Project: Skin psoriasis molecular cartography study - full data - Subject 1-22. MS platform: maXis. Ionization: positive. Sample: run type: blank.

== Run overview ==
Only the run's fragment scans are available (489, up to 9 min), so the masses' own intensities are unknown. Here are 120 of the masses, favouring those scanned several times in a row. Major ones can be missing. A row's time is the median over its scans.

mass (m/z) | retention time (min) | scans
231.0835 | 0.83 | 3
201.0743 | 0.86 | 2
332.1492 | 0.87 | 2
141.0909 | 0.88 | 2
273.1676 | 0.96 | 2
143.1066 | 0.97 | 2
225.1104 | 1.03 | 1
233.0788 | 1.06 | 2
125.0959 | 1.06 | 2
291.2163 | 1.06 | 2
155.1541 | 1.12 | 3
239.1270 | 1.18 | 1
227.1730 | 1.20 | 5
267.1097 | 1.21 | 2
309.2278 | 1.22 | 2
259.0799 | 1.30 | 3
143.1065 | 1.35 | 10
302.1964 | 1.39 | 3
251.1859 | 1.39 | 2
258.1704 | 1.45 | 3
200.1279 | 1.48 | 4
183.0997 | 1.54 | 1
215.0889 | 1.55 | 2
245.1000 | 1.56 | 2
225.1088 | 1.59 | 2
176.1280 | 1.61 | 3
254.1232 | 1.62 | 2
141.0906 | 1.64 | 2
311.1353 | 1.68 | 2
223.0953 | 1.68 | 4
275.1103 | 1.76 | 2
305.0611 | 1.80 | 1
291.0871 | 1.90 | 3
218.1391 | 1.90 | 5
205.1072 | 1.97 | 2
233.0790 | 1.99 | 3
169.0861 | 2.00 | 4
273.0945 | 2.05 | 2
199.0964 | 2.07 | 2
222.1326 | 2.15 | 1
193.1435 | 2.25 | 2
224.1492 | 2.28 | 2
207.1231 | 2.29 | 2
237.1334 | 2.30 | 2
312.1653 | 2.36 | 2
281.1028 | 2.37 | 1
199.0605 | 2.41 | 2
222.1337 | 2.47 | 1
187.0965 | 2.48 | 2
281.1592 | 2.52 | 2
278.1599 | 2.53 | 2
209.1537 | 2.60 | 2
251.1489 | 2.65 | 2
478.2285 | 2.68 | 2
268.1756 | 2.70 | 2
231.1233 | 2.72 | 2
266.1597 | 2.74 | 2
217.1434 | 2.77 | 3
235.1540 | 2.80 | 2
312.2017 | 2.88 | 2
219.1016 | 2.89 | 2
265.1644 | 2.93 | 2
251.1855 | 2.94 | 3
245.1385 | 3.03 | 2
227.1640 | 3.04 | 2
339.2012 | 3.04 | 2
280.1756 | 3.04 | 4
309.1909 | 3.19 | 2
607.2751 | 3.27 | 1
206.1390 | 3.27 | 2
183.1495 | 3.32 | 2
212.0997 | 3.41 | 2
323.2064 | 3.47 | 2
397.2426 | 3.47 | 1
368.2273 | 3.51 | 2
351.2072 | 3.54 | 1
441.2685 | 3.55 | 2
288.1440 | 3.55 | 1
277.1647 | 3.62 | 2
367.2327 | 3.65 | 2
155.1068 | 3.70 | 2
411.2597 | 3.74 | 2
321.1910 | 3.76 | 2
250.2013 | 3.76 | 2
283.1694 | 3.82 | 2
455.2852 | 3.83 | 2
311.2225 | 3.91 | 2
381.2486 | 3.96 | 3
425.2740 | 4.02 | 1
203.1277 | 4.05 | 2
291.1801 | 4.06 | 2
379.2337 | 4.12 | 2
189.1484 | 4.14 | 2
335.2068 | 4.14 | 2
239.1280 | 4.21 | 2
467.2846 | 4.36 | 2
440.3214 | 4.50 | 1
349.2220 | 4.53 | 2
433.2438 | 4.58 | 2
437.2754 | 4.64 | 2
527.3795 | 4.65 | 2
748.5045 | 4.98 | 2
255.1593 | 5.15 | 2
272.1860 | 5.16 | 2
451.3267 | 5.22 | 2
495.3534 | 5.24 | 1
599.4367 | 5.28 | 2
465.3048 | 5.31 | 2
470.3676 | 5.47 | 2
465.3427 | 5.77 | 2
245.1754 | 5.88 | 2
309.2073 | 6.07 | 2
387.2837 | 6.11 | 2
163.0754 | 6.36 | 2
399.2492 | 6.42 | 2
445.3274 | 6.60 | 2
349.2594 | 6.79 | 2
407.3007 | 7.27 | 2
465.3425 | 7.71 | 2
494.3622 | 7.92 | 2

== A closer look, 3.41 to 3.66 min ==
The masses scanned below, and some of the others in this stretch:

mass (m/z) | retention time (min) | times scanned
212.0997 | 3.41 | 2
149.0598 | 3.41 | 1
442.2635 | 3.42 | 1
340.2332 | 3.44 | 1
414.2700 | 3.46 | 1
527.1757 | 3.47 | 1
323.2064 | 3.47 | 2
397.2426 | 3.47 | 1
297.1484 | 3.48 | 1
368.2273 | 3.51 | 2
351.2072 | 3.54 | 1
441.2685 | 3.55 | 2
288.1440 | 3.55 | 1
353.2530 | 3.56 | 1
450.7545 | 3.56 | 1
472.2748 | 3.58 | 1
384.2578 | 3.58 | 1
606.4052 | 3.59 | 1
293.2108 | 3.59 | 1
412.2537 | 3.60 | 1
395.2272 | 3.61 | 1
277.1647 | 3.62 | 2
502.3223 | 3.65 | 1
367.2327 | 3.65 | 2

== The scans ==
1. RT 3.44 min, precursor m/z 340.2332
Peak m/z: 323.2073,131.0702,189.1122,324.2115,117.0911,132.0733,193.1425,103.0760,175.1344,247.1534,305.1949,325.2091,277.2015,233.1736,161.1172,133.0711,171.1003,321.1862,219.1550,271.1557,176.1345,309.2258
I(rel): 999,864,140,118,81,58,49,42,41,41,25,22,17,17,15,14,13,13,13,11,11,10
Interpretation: Likely formula C15H30O7 ([M+NH4]+, ion C15H34NO7+). (p = 0.97).
Assigned peaks: 323.2073 C15H31O7+; 247.1534 C12H23O5+; 193.1425 C9H21O4+; 131.0702 C6H11O3+; 117.0911 C6H13O2+; 103.0760 C5H11O2+
Candidates for C15H30O7 [M+NH4]+, with the chance of each: 19% CC(O)COC(C)COC(C)COC(C)COC(C)C(=O)O (in silico); 81% not listed

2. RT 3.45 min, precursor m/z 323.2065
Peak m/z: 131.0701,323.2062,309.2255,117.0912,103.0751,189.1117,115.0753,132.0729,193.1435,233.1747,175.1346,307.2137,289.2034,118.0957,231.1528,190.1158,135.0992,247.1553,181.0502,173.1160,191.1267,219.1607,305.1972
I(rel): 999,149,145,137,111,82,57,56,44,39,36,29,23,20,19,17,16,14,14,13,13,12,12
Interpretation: Comes out with scan 1, and together they fit one molecule, C15H30O7, as [M+NH4]+ there and [M+H]+ here. So this ion is probably C15H31O7+.
Assigned peaks: 323.2062 C15H31O7+ precursor; 193.1435 C9H21O4+; 189.1117 C9H17O4+; 131.0701 C6H11O3+; 117.0912 C6H13O2+; 115.0753 C6H11O2+; 103.0751 C5H11O2+
Candidates for C15H30O7 [M+H]+, with the chance of each: 15% CC(O)COC(C)COC(C)COC(C)COC(C)C(=O)O (in silico); 3% CC(O)COC(C)COC(C)COC(C)COCCC(=O)O; 82% not listed

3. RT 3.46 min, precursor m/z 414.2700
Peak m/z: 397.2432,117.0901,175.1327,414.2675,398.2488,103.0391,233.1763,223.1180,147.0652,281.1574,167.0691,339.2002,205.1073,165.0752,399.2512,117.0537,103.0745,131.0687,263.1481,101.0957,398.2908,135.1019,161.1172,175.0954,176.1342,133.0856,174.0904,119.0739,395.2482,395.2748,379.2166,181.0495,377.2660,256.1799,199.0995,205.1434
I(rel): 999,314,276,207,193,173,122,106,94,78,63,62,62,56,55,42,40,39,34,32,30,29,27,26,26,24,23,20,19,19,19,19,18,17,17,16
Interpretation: Likely formula C18H36O9 ([M+NH4]+, ion C18H40NO9+). (p = 0.96).
Assigned peaks: 414.2675 C18H40NO9+ precursor; 397.2432 C18H37O9+; 339.2002 C15H31O8+; 281.1574 C12H25O7+; 233.1763 C12H25O4+; 223.1180 C9H19O6+; 205.1073 C9H17O5+; 175.1327 C9H19O3+; 167.0691 C9H11O3+; 165.0752 C6H13O5+; 147.0652 C6H11O4+; 117.0901 C6H13O2+; 117.0537 C5H9O3+; 103.0745 C5H11O2+; 103.0391 C4H7O3+

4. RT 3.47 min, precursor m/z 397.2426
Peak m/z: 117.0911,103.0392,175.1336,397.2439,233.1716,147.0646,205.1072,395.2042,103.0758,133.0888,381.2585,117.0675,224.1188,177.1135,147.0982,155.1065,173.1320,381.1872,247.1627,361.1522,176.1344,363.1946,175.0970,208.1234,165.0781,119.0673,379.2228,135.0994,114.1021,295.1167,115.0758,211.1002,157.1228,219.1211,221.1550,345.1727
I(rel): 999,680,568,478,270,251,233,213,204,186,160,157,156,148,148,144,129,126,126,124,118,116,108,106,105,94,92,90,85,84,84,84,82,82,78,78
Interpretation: Elutes with scan 3, and together they fit one molecule, C18H36O9, as [M+NH4]+ there and [M+H]+ here. So this ion is probably C18H37O9+.
Assigned peaks: 397.2439 C18H37O9+ precursor; 219.1211 C10H19O5+; 208.1234 C16H16+•; 205.1072 C9H17O5+; 175.1336 C9H19O3+; 175.0970 C8H15O4+; 173.1320 C13H17+; 157.1228 C9H17O2+; 155.1065 C9H15O2+; 147.0646 C6H11O4+; 117.0911 C6H13O2+; 115.0758 C6H11O2+; 103.0758 C5H11O2+; 103.0392 C4H7O3+

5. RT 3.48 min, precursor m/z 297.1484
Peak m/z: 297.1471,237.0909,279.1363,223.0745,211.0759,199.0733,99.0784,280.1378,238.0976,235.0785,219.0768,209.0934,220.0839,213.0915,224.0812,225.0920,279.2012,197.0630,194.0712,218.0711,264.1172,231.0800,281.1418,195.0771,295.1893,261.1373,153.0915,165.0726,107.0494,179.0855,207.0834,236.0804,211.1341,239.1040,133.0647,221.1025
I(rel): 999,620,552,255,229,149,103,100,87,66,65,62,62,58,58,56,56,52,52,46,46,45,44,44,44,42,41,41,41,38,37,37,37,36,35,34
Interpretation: Likely formula C19H20O3 ([M+H]+, ion C19H21O3+). (p = 0.92).
Assigned peaks: 297.1471 C19H21O3+ precursor; 279.1363 C19H19O2+; 238.0976 C16H14O2+•; 237.0909 C16H13O2+; 231.0800 C17H11O+; 225.0920 C15H13O2+; 223.0745 C15H11O2+; 213.0915 C14H13O2+; 211.0759 C14H11O2+; 179.0855 C14H11+; 153.0915 C9H13O2+; 133.0647 C9H9O+; 107.0494 C7H7O+

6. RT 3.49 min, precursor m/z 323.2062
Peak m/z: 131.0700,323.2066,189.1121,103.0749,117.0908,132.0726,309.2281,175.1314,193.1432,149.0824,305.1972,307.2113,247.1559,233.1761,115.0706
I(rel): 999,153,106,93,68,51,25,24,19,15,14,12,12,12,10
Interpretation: Elutes with scan 1, and together they fit one molecule, C15H30O7, as [M+NH4]+ there and [M+H]+ here. The ion is then C15H31O7+.
Assigned peaks: 323.2066 C15H31O7+ precursor; 189.1121 C9H17O4+; 131.0700 C6H11O3+; 117.0908 C6H13O2+; 103.0749 C5H11O2+
Candidates for C15H30O7 [M+H]+, with the chance of each: 15% CC(O)COC(C)COC(C)COC(C)COC(C)C(=O)O (in silico); 3% CC(O)COC(C)COC(C)COC(C)COCCC(=O)O; 82% not listed

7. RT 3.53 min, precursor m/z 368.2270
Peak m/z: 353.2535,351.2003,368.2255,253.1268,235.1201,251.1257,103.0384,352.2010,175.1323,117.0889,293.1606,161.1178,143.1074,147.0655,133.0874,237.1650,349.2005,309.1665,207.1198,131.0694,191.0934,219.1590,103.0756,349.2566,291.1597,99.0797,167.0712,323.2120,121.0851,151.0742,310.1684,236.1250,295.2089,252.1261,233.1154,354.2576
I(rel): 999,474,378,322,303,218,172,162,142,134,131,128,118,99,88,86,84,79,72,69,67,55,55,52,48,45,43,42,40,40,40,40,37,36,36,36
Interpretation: Ion formula C16H34NO8+; adduct and structure open. A better scan would help confirm this. (p = 0.92).
Assigned peaks: 368.2255 C16H34NO8+ precursor; 351.2003 C16H31O8+; 293.1606 C13H25O7+; 253.1268 C10H21O7+; 251.1257 C14H19O4+; 235.1201 C13H17NO3+•; 219.1590 C11H23O4+; 175.1323 C9H19O3+; 167.0712 C9H11O3+; 161.1178 C8H17O3+; 151.0742 C9H11O2+; 147.0655 C6H11O4+; 143.1074 C8H15O2+; 131.0694 C6H11O3+; 121.0851 C5H13O3+; 103.0756 C5H11O2+; 103.0384 C4H7O3+; 99.0797 C6H11O+

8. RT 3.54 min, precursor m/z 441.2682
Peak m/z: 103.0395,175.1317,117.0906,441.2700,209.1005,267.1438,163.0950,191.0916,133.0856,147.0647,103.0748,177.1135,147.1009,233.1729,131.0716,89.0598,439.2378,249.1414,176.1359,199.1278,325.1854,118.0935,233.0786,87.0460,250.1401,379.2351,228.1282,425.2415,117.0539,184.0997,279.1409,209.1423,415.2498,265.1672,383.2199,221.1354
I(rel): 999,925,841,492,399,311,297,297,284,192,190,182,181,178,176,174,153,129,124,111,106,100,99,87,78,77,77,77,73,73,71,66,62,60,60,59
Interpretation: Likely formula C20H40O10 ([M+H]+, ion C20H41O10+). (p = 0.96).
Assigned peaks: 441.2700 C20H41O10+ precursor; 379.2351 C18H35O8+; 325.1854 C14H29O8+; 267.1438 C11H23O7+; 233.1729 C12H25O4+; 209.1005 C8H17O6+; 191.0916 C8H15O5+; 175.1317 C9H19O3+; 163.0950 C7H15O4+; 147.1009 C7H15O3+; 147.0647 C6H11O4+; 133.0856 C6H13O3+; 117.0906 C6H13O2+; 117.0539 C5H9O3+; 103.0748 C5H11O2+; 103.0395 C4H7O3+; 89.0598 C4H9O2+

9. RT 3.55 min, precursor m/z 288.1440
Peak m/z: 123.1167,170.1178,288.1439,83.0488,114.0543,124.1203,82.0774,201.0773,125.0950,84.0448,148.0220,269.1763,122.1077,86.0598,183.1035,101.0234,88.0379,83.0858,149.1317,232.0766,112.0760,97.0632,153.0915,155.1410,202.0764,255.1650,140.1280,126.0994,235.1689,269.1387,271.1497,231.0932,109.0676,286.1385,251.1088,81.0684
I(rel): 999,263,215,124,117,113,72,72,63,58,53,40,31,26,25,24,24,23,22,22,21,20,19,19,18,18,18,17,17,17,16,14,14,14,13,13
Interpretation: Best ion formula, uncertain: C13H22NO6+. (p = 0.53).
Assigned peaks: 288.1439 C13H22NO6+ precursor; 170.1178 C9H16NO2+; 125.0950 C8H13O+; 123.1167 C9H15+; 114.0543 C5H8NO2+; 84.0448 C4H6NO+; 83.0488 C5H7O+

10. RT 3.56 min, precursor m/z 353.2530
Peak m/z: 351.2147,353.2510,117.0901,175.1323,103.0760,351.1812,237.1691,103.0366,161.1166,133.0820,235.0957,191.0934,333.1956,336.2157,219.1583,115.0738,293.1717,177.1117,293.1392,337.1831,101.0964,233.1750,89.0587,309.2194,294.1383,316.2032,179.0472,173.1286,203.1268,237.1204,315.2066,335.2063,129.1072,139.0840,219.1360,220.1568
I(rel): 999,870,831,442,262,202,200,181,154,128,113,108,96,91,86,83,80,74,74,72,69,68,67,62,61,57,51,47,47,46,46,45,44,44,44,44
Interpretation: Likely formula C17H36O7 ([M+H]+, ion C17H37O7+). A better scan would help confirm this. (p = 0.92).
Assigned peaks: 353.2510 C17H37O7+ precursor; 237.1691 C11H25O5+; 233.1750 C12H25O4+; 219.1583 C11H23O4+; 177.1117 C8H17O4+; 175.1323 C9H19O3+; 161.1166 C8H17O3+; 117.0901 C6H13O2+; 103.0760 C5H11O2+; 101.0964 C6H13O+; 89.0587 C4H9O2+

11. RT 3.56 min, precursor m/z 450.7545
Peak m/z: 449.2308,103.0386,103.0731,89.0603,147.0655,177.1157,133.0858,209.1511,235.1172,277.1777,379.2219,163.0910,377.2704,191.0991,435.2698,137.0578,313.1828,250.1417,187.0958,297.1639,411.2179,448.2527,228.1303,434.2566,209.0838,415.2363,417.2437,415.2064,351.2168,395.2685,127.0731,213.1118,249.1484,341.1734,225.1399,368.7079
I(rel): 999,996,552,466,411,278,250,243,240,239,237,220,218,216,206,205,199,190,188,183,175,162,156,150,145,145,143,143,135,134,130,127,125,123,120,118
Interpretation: Fragments with one fitting formula: 103.0386 C4H7O3+, 89.0603 C4H9O2+.

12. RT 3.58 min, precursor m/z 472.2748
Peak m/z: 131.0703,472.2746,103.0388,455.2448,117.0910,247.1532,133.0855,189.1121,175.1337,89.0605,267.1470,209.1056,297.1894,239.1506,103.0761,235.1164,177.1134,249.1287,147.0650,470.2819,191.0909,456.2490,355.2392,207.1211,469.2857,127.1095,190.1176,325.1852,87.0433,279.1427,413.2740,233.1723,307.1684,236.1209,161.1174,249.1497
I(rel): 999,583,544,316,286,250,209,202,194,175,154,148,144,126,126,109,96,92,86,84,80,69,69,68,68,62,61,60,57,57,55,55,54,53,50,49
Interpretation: Best ion formula, uncertain: C21H38N5O7+. This spectrum alone may not be enough to confirm it. (p = 0.61).
Assigned peaks: 472.2746 C21H38N5O7+ precursor; 413.2740 C20H37N4O5+; 325.1852 C15H25N4O4+; 297.1894 C13H29O7+; 249.1497 C15H21O3+; 249.1287 C18H17O+; 239.1506 C11H19N4O2+; 235.1164 C10H19O6+; 209.1056 C14H13N2+; 191.0909 C8H15O5+; 175.1337 C9H19O3+; 161.1174 C8H17O3+; 147.0650 C6H11O4+; 133.0855 C6H13O3+; 131.0703 C6H11O3+; 117.0910 C6H13O2+; 103.0761 C5H11O2+; 103.0388 C4H7O3+; 89.0605 C4H9O2+; 87.0433 C4H7O2+

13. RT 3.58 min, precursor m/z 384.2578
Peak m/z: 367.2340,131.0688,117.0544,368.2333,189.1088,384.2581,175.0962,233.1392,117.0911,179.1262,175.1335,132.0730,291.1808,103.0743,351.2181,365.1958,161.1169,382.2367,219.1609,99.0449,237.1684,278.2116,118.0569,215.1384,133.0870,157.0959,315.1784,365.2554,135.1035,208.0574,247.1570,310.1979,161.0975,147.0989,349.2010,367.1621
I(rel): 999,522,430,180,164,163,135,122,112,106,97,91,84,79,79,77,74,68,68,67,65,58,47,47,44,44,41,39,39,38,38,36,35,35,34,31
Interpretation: Likely formula C17H34O8 ([M+NH4]+, ion C17H38NO8+). A better scan would help confirm this. (p = 0.88).
Assigned peaks: 384.2581 C17H38NO8+ precursor; 367.2340 C17H35O8+; 291.1808 C14H27O6+; 237.1684 C11H25O5+; 175.1335 C9H19O3+; 175.0962 C8H15O4+; 161.1169 C8H17O3+; 133.0870 C6H13O3+; 117.0911 C6H13O2+; 117.0544 C5H9O3+; 103.0743 C5H11O2+; 99.0449 C5H7O2+

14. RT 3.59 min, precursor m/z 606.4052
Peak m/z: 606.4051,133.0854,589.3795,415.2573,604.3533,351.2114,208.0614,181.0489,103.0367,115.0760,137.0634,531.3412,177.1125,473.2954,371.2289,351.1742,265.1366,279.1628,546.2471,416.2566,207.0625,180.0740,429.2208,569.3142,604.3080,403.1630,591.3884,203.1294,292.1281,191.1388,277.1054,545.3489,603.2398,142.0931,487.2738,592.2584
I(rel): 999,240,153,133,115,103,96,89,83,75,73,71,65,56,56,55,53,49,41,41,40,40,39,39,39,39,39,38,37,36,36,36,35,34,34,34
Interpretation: Precursor loses NH3 to 589.3795. Fragments with one fitting formula: 115.0760 C6H11O2+.

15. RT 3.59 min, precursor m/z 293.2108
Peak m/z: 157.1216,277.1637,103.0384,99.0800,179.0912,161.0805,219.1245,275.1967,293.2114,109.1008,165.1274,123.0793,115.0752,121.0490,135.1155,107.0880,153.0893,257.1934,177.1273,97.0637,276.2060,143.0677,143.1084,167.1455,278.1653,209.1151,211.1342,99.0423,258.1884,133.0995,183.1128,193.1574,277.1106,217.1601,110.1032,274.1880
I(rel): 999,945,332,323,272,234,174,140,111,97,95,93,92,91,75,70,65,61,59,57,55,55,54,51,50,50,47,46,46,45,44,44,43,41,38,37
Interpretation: Likely formula C18H28O3 ([M+H]+, ion C18H29O3+).

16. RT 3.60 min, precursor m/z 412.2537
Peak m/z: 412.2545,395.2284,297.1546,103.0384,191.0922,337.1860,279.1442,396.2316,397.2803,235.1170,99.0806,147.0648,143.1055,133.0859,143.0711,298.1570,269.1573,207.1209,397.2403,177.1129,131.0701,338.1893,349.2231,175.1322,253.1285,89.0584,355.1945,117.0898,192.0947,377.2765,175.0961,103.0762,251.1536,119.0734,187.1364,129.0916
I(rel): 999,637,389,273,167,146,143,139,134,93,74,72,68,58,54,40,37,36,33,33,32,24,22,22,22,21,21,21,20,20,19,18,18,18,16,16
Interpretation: Likely formula C18H34O9 ([M+NH4]+, ion C18H38NO9+). (p = 0.95).
Assigned peaks: 412.2545 C18H38NO9+ precursor; 395.2284 C18H35O9+; 337.1860 C15H29O8+; 297.1546 C12H25O8+; 279.1442 C12H23O7+; 269.1573 C11H25O7+; 235.1170 C10H19O6+; 207.1209 C9H19O5+; 191.0922 C8H15O5+; 177.1129 C8H17O4+; 147.0648 C6H11O4+; 143.1055 C8H15O2+; 143.0711 C7H11O3+; 133.0859 C6H13O3+; 131.0701 C6H11O3+; 103.0384 C4H7O3+; 99.0806 C6H11O+

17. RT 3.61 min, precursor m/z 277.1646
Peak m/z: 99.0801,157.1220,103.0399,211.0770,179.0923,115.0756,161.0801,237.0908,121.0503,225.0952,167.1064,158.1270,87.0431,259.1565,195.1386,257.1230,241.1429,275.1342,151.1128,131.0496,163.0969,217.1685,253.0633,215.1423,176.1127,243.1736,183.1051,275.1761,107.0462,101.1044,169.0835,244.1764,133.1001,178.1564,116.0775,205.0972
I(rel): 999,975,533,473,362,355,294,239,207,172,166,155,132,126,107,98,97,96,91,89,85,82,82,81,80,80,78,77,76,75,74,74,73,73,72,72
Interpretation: Best ion formula, uncertain: C13H25O6+. (p = 0.86).
Assigned peaks: 241.1429 C13H21O4+; 195.1386 C12H19O2+; 179.0923 C7H15O5+; 167.1064 C10H15O2+; 163.0969 C7H15O4+; 161.0801 C7H13O4+; 157.1220 C9H17O2+; 151.1128 C10H15O+; 133.1001 C10H13+; 131.0496 C9H7O+; 121.0503 C4H9O4+; 115.0756 C6H11O2+; 103.0399 C4H7O3+; 99.0801 C6H11O+; 87.0431 C4H7O2+

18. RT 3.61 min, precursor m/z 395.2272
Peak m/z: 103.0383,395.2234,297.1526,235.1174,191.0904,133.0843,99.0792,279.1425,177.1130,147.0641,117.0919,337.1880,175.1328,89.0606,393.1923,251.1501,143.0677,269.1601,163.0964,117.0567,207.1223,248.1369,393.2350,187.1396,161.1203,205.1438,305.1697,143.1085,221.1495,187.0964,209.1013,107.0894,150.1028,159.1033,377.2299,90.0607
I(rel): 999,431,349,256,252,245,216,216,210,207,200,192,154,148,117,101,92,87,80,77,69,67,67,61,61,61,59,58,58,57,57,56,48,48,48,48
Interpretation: Elutes with scan 16, and together they fit one molecule, C18H34O9, as [M+NH4]+ there and [M+H]+ here. So this ion is probably C18H35O9+.
Assigned peaks: 395.2234 C18H35O9+ precursor; 297.1526 C12H25O8+; 279.1425 C12H23O7+; 269.1601 C11H25O7+; 251.1501 C11H23O6+; 235.1174 C10H19O6+; 209.1013 C8H17O6+; 207.1223 C9H19O5+; 205.1438 C10H21O4+; 191.0904 C8H15O5+; 187.0964 C9H15O4+; 177.1130 C8H17O4+; 175.1328 C9H19O3+; 163.0964 C7H15O4+; 147.0641 C6H11O4+; 117.0919 C6H13O2+; 103.0383 C4H7O3+; 99.0792 C6H11O+; 89.0606 C4H9O2+

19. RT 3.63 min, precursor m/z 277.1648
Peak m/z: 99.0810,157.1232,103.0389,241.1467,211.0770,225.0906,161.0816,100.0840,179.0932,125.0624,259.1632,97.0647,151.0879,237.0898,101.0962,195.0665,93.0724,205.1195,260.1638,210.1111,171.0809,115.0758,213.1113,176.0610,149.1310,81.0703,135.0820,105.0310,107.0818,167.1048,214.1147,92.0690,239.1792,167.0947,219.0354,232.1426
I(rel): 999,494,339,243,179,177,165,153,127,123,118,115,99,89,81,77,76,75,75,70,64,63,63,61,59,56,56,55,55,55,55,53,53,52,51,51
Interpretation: Likely formula C13H24O6 ([M+H]+, ion C13H25O6+). A better scan would help confirm this. (p = 0.74).
Assigned peaks: 213.1113 C11H17O4+; 161.0816 C7H13O4+; 157.1232 C9H17O2+; 115.0758 C6H11O2+; 103.0389 C4H7O3+; 101.0962 C6H13O+; 99.0810 C6H11O+; 97.0647 C6H9O+; 81.0703 C6H9+
Candidates for C13H24O6 [M+H]+, with the chance of each: 11% 3-(3-carboxyoxypropoxy)propyl 2,2-dimethylbutanoate, CCC(C)(C)C(=O)OCCCOCCCOC(=O)O; 5% CCC1(CO)COC2(OC1)OCC(CC)(CO)CO2; 5% 4-[3-(2,2-dimethylbutanoyloxy)propylperoxy]butanoic acid, CCC(C)(C)C(=O)OCCCOOCCCC(=O)O; 79% not listed

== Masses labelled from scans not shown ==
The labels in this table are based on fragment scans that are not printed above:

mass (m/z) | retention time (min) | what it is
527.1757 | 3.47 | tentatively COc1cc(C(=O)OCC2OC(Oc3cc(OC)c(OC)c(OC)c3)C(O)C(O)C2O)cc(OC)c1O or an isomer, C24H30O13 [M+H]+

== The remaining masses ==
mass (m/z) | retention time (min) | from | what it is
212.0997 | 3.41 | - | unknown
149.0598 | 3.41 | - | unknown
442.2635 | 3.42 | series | likely a PEG-type polymer or detergent, in a series 44.026 Da apart in neutral mass
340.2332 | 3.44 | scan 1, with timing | probably [M+NH4]+ of the molecule that gives 323.2064 (C15H30O7)
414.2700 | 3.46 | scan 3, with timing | probably [M+NH4]+ of the molecule that gives 397.2426 (C18H36O9), in a PEG-type series, so probably a contaminant
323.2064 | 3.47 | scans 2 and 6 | probably C15H30O7 [M+H]+
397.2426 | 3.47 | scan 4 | probably C18H36O9 [M+H]+, in a PEG-type series, so probably a contaminant
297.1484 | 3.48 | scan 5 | probably C19H20O3 [M+H]+
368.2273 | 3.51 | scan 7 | probably C16H34NO8+
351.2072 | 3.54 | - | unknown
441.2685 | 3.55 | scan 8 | probably C20H40O10 [M+H]+, in a PEG-type series, so probably a contaminant
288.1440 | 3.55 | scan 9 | tentatively C13H22NO6+
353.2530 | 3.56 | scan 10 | probably C17H36O7 [M+H]+
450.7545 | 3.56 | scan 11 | unknown
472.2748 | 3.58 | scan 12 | tentatively C21H38N5O7+
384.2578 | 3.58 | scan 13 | probably C17H34O8 [M+NH4]+
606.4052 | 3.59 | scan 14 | unknown
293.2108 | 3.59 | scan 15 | probably C18H28O3 [M+H]+
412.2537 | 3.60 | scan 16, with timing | probably [M+NH4]+ of the molecule that gives 395.2272 (C18H34O9)
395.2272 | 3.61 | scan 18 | probably C18H34O9 [M+H]+
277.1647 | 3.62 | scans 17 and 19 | probably C13H24O6 [M+H]+
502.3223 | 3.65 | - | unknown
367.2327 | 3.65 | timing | probably [M+H]+ of the molecule that gives 384.2578 (C17H34O8)

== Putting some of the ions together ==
- At 3.47 min, 2 masses probably come from one molecule, C15H30O7: 323.2064 [M+H]+ and 340.2332 [M+NH4]+.
- At 3.47 min, 2 masses probably come from one molecule, C18H36O9, in a PEG-type series, so probably a contaminant: 397.2426 [M+H]+ and 414.2700 [M+NH4]+.
- At 3.58 min, 2 masses probably come from one molecule, C17H34O8: 384.2578 [M+NH4]+ and 367.2327 [M+H]+.
- At 3.61 min, 2 masses probably come from one molecule, C18H34O9: 395.2272 [M+H]+ and 412.2537 [M+NH4]+.